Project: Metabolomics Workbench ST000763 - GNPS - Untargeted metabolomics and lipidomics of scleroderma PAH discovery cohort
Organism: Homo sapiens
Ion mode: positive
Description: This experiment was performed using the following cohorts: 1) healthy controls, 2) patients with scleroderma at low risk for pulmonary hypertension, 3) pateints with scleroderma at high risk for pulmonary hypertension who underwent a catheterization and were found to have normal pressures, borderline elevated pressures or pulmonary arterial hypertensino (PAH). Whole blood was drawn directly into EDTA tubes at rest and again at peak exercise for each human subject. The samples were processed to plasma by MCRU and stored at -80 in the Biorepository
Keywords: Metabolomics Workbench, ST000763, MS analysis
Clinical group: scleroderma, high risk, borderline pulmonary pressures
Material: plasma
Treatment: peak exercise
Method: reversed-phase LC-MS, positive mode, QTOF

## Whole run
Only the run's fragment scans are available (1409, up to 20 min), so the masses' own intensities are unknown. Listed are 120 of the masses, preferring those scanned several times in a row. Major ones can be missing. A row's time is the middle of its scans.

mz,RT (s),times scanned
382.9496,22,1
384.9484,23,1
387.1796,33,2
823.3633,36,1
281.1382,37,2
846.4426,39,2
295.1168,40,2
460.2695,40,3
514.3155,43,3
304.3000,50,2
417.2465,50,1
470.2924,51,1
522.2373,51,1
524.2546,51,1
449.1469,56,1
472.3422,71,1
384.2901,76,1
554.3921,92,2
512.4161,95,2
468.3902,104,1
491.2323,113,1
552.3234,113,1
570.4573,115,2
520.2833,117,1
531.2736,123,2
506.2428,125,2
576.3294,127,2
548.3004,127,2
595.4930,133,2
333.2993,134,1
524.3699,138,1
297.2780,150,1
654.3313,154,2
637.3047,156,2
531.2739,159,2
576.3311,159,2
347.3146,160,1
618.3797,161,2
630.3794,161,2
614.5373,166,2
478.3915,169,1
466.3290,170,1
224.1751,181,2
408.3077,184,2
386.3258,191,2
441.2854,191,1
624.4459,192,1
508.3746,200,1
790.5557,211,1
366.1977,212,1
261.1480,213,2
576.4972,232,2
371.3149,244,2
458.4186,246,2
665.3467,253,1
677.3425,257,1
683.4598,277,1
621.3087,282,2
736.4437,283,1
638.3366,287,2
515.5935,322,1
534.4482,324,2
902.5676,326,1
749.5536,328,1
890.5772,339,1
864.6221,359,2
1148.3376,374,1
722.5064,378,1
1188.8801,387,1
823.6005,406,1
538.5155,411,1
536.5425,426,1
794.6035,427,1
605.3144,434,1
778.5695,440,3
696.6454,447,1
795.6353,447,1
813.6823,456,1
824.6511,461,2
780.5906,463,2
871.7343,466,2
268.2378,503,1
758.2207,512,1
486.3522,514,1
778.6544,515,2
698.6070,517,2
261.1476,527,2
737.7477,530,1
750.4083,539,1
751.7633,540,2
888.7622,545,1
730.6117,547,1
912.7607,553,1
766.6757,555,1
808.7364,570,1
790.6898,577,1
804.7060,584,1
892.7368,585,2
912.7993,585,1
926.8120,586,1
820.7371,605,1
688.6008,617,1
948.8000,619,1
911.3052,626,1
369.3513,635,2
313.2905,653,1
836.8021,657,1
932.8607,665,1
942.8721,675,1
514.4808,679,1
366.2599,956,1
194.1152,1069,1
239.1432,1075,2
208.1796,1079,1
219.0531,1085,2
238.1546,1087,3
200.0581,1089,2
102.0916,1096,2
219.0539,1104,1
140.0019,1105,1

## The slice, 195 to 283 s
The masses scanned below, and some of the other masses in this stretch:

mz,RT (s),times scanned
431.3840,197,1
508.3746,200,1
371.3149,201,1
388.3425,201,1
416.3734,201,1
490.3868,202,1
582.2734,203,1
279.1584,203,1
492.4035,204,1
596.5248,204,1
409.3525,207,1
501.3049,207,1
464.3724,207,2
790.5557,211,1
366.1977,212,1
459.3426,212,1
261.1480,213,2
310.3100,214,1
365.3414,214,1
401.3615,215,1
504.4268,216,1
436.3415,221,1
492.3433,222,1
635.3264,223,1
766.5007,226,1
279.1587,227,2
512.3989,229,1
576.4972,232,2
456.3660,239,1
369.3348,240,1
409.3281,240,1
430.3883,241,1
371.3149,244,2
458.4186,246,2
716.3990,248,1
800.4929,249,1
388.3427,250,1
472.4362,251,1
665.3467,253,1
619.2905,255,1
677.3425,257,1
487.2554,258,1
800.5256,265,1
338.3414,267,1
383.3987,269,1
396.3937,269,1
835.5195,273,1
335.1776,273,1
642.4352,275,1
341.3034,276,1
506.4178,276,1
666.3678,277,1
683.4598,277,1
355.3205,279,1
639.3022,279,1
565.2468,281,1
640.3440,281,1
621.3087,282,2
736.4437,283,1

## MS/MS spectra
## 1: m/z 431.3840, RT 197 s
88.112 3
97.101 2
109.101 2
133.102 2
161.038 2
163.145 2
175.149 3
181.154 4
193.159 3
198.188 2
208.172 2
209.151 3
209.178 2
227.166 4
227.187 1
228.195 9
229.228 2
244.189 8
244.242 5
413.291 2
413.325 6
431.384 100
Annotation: Small ions: 109.101 C8H13+, 97.101 C7H13+, 88.112 C5H14N+.

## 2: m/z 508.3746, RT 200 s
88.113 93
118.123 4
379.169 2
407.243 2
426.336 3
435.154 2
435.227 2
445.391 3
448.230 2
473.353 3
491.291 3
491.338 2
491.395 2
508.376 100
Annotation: Formula candidates: C26H55NO6P+, score 0.37. Small ions: 88.113 C5H14N+.

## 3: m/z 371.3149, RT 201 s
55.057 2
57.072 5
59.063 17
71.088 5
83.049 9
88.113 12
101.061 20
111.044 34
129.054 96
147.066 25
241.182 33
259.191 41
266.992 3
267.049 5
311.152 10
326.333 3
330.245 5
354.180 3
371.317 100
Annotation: Tentatively Di(2-ethylhexyl) adipate, CCCCC(CC)COC(=O)CCCCC(=O)OCC(CC)CCCC (C22H42O4, [M+H]+). Class: Fatty Acyls.
Peak assignments: 371.317 C22H43O4+ (precursor); 259.191 C14H27O4+; 147.066 C6H11O4+; 129.054 C6H9O3+; 111.044 C6H7O2+; 101.061 C5H9O2+; 83.049 C5H7O+
Structure candidates for C22H42O4 [M+H]+, most likely first: 0.57 Di(2-ethylhexyl) adipate, CCCCC(CC)COC(=O)CCCCC(=O)OCC(CC)CCCC; 0.12 Dioctyl adipate, CCCCCCCCOC(=O)CCCCC(=O)OCCCCCCCC; 0.04 bis(6-methylheptyl) hexanedioate, CC(C)CCCCCOC(=O)CCCCC(=O)OCCCCCC(C)C; 0.27 other

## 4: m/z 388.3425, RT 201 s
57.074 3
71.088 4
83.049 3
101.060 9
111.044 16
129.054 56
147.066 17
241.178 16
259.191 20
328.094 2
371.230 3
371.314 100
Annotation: Appears at about the same time as scan 3, and the two masses fit one molecule, C22H42O4, as [M+H]+ there and [M+NH4]+ here. Likely Di(2-ethylhexyl) adipate, CCCCC(CC)COC(=O)CCCCC(=O)OCC(CC)CCCC (C22H42O4, [M+NH4]+). Class: Fatty Acyls.
Peak assignments: 371.314 C22H43O4+; 259.191 C14H27O4+ (piece *OC(=O)CCCCC(=O)OCC(CC)CCCC); 147.066 C6H11O4+; 111.044 C6H7O2+; 101.060 C5H9O2+
Structure candidates for C22H42O4 [M+NH4]+, most likely first: 0.85 Di(2-ethylhexyl) adipate, CCCCC(CC)COC(=O)CCCCC(=O)OCC(CC)CCCC; 0.07 Dioctyl adipate, CCCCCCCCOC(=O)CCCCC(=O)OCCCCCCCC; 0.08 other

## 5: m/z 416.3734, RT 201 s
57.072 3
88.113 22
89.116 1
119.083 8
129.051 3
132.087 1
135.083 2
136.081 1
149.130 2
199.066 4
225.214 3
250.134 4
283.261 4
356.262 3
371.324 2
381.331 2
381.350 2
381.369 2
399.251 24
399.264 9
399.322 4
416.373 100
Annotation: Best ion formula, uncertain: C24H50NO4+. A better scan would help confirm this.

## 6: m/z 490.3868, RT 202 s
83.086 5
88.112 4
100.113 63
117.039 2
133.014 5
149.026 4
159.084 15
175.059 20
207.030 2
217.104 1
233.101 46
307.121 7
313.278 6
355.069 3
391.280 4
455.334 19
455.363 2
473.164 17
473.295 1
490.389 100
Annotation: Best ion formula, uncertain: C30H52NO4+.

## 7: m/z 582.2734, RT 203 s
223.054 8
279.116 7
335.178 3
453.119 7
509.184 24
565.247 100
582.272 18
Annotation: Best ion formula, uncertain: C29H46NO7P2+.
Peak assignments: 582.272 C29H46NO7P2+ (precursor); 565.247 C29H43O7P2+; 509.184 C25H35O7P2+

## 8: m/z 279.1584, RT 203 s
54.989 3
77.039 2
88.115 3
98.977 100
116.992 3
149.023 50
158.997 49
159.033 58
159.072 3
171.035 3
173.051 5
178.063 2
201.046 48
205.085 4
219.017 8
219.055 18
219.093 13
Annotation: Best ion formula, uncertain: C16H23O4+. May be an in-source fragment. Much of the strong signal is not assigned to this ion.

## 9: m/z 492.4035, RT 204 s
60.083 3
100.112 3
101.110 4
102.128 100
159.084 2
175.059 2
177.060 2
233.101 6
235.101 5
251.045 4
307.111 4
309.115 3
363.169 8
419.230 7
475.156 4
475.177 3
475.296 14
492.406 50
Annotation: Best ion formula, uncertain: C28H55NNaO4+. This ion alone may not settle the call.
Peak assignments: 492.406 C28H55NNaO4+ (precursor); 102.128 C6H16N+

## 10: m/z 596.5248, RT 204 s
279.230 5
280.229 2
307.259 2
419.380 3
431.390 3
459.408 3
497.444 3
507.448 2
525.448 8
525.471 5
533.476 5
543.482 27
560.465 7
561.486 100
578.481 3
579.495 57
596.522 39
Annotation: Best ion formula, uncertain: C36H70NO5+. This ion alone may not settle the call.
Peak assignments: 596.522 C36H70NO5+ (precursor); 561.486 C36H65O4+

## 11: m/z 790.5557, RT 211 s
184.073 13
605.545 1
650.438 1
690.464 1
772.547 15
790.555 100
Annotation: Best ion formula, uncertain: C42H81NO10P+. Class: Glycerophospholipids.
Peak assignments: 790.555 C42H81NO10P+ (precursor); 772.547 C42H79NO9P+; 650.438 C33H65NO9P+; 184.073 C5H15NO4P+

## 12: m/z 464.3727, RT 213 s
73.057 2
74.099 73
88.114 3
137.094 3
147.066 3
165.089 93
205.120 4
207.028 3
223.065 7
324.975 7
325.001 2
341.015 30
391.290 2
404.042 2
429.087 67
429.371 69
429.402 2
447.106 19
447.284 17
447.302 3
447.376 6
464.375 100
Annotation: Best ion formula, uncertain: C28H50NO4+. A better scan would help confirm this. Much of the strong signal is not assigned to this ion.

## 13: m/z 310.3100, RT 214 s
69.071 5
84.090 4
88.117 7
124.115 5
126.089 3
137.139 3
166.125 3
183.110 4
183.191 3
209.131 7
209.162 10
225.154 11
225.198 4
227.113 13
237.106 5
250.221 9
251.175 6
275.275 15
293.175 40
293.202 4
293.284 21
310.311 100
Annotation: Best ion formula, uncertain: C20H40NO+.

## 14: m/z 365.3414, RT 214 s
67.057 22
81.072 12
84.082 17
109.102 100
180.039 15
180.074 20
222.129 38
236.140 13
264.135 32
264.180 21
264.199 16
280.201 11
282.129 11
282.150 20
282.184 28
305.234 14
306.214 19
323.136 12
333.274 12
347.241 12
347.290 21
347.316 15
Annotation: Small ions: 109.102 C8H13+.

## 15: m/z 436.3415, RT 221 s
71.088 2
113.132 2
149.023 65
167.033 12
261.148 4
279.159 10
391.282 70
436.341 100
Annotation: C26H46NO4+; most likely C26H42O4 as [M+NH4]+. No structure assigned. Class: Benzene and substituted derivatives.
Peak assignments: 436.341 C26H46NO4+ (precursor); 279.159 C16H23O4+; 167.033 C8H7O4+; 149.023 C8H5O3+

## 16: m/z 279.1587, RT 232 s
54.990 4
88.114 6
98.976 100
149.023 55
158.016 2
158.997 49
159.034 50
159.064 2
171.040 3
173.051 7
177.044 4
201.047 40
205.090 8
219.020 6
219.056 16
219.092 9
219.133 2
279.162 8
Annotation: Probably not a sample metabolite as such: calcium adduct ion, CaC10H27N2O4+.

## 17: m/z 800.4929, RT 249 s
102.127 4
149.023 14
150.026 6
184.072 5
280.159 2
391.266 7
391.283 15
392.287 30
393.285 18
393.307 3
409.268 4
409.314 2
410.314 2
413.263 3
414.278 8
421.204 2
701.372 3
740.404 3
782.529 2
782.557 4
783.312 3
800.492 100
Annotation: Small ions: 102.127 C6H16N+.

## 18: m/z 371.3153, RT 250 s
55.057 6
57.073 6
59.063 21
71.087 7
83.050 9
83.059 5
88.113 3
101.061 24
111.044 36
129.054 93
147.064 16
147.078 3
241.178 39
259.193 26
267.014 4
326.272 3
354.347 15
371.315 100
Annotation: Ion formula C22H43O4+; adduct and structure open. A better scan would help confirm this.

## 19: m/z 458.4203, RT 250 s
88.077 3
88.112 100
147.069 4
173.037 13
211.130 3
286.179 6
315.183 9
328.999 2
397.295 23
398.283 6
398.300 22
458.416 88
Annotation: Formula candidates: C27H56NO4+, score 0.27. Small ions: 88.112 C5H14N+.

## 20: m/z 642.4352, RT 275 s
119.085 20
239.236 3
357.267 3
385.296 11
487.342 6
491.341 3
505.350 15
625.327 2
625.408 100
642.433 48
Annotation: Formula candidates: C38H60NO7+, score 0.67. If C38H60NO7+: peaks explained: 625.408 C38H57O7+, 505.350 C30H49O6+, 487.342 C30H47O5+, 385.296 C22H41O5+, 119.085 C9H11+.

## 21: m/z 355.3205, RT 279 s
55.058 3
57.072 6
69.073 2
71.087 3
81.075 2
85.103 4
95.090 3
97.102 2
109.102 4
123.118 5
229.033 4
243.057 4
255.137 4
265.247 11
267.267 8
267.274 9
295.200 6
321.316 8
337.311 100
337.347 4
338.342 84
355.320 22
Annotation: Best ion formula, uncertain: C22H43O3+. A better scan would help confirm this.
Peak assignments: 355.320 C22H43O3+ (precursor); 337.311 C22H41O2+; 267.267 C18H35O+
Structure candidates for C22H42O3 [M+H]+, most likely first: 0.15 3-hexyl-4-hydroxy-6-undecyloxan-2-one, CCCCCCCCCCCC1CC(O)C(CCCCCC)C(=O)O1; 0.05 4-oxo-docosanoic acid, CCCCCCCCCCCCCCCCCCC(=O)CCC(=O)O; 0.04 10-oxo-docosanoic acid, CCCCCCCCCCCCC(=O)CCCCCCCCC(=O)O; 0.76 other

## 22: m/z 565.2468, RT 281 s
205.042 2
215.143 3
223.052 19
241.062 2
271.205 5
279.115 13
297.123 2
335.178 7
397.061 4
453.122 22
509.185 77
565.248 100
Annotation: Best ion formula, uncertain: C29H43O7P2+.
Peak assignments: 565.248 C29H43O7P2+ (precursor); 509.185 C25H35O7P2+; 453.122 C21H27O7P2+; 397.061 C17H19O7P2+; 335.178 C19H28O3P+; 279.115 C15H20O3P+; 271.205 C19H27O+; 223.052 C11H12O3P+

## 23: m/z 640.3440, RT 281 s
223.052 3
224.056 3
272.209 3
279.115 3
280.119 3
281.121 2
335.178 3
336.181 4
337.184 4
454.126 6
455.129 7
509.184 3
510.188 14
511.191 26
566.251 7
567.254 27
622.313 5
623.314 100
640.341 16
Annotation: Formula candidates: C31H50N3O11+, score 0.14.

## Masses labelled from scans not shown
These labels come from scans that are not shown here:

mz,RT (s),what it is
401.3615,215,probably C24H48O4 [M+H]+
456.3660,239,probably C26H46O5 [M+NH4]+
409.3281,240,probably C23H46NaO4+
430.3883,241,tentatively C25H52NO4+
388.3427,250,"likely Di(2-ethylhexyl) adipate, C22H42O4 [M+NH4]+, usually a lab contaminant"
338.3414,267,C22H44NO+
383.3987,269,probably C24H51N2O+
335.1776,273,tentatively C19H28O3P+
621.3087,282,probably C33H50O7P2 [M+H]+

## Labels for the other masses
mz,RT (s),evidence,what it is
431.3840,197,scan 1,unknown
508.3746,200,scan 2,unknown
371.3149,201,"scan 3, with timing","probably [M+H]+ of the molecule that gives 388.3425 (likely Di(2-ethylhexyl) adipate), usually a lab contaminant"
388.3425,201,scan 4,"likely Di(2-ethylhexyl) adipate, C22H42O4 [M+NH4]+, usually a lab contaminant"
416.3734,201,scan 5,tentatively C24H50NO4+
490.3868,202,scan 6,tentatively C30H52NO4+
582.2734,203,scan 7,tentatively C29H46NO7P2+
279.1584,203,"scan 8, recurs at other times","tentatively C16H23O4+ (the spectrum may be mixed) (perhaps background, or a peak's tail)"
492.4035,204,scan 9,tentatively C28H55NNaO4+
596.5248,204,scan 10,tentatively C36H70NO5+
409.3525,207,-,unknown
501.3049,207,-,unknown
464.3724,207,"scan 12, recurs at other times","tentatively C28H50NO4+ (the spectrum may be mixed) (perhaps background, or a peak's tail)"
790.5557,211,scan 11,tentatively C42H81NO10P+
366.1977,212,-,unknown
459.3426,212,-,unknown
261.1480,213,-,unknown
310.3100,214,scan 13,tentatively C20H40NO+
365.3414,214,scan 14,unknown
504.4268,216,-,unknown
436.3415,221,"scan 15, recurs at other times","probably C26H42O4 [M+NH4]+ (perhaps background, or a peak's tail)"
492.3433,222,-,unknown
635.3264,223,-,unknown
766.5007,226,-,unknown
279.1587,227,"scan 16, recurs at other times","probably a calcium adduct ion (perhaps background, or a peak's tail)"
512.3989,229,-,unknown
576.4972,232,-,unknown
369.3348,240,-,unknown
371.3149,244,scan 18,probably C22H43O4+
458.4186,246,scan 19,unknown
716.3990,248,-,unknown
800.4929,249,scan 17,unknown
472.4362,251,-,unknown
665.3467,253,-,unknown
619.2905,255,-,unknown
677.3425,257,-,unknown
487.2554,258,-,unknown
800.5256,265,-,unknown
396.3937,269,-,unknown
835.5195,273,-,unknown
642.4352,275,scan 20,unknown
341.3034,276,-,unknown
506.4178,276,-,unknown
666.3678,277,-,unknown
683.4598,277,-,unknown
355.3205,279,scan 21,tentatively C22H43O3+
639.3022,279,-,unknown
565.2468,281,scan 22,tentatively C29H43O7P2+
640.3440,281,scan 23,unknown
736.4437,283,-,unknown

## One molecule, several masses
- At 201 s, 2 masses probably come from one molecule, likely Di(2-ethylhexyl) adipate (C22H42O4), usually a lab contaminant: 388.3425 [M+NH4]+ and 371.3149 [M+H]+.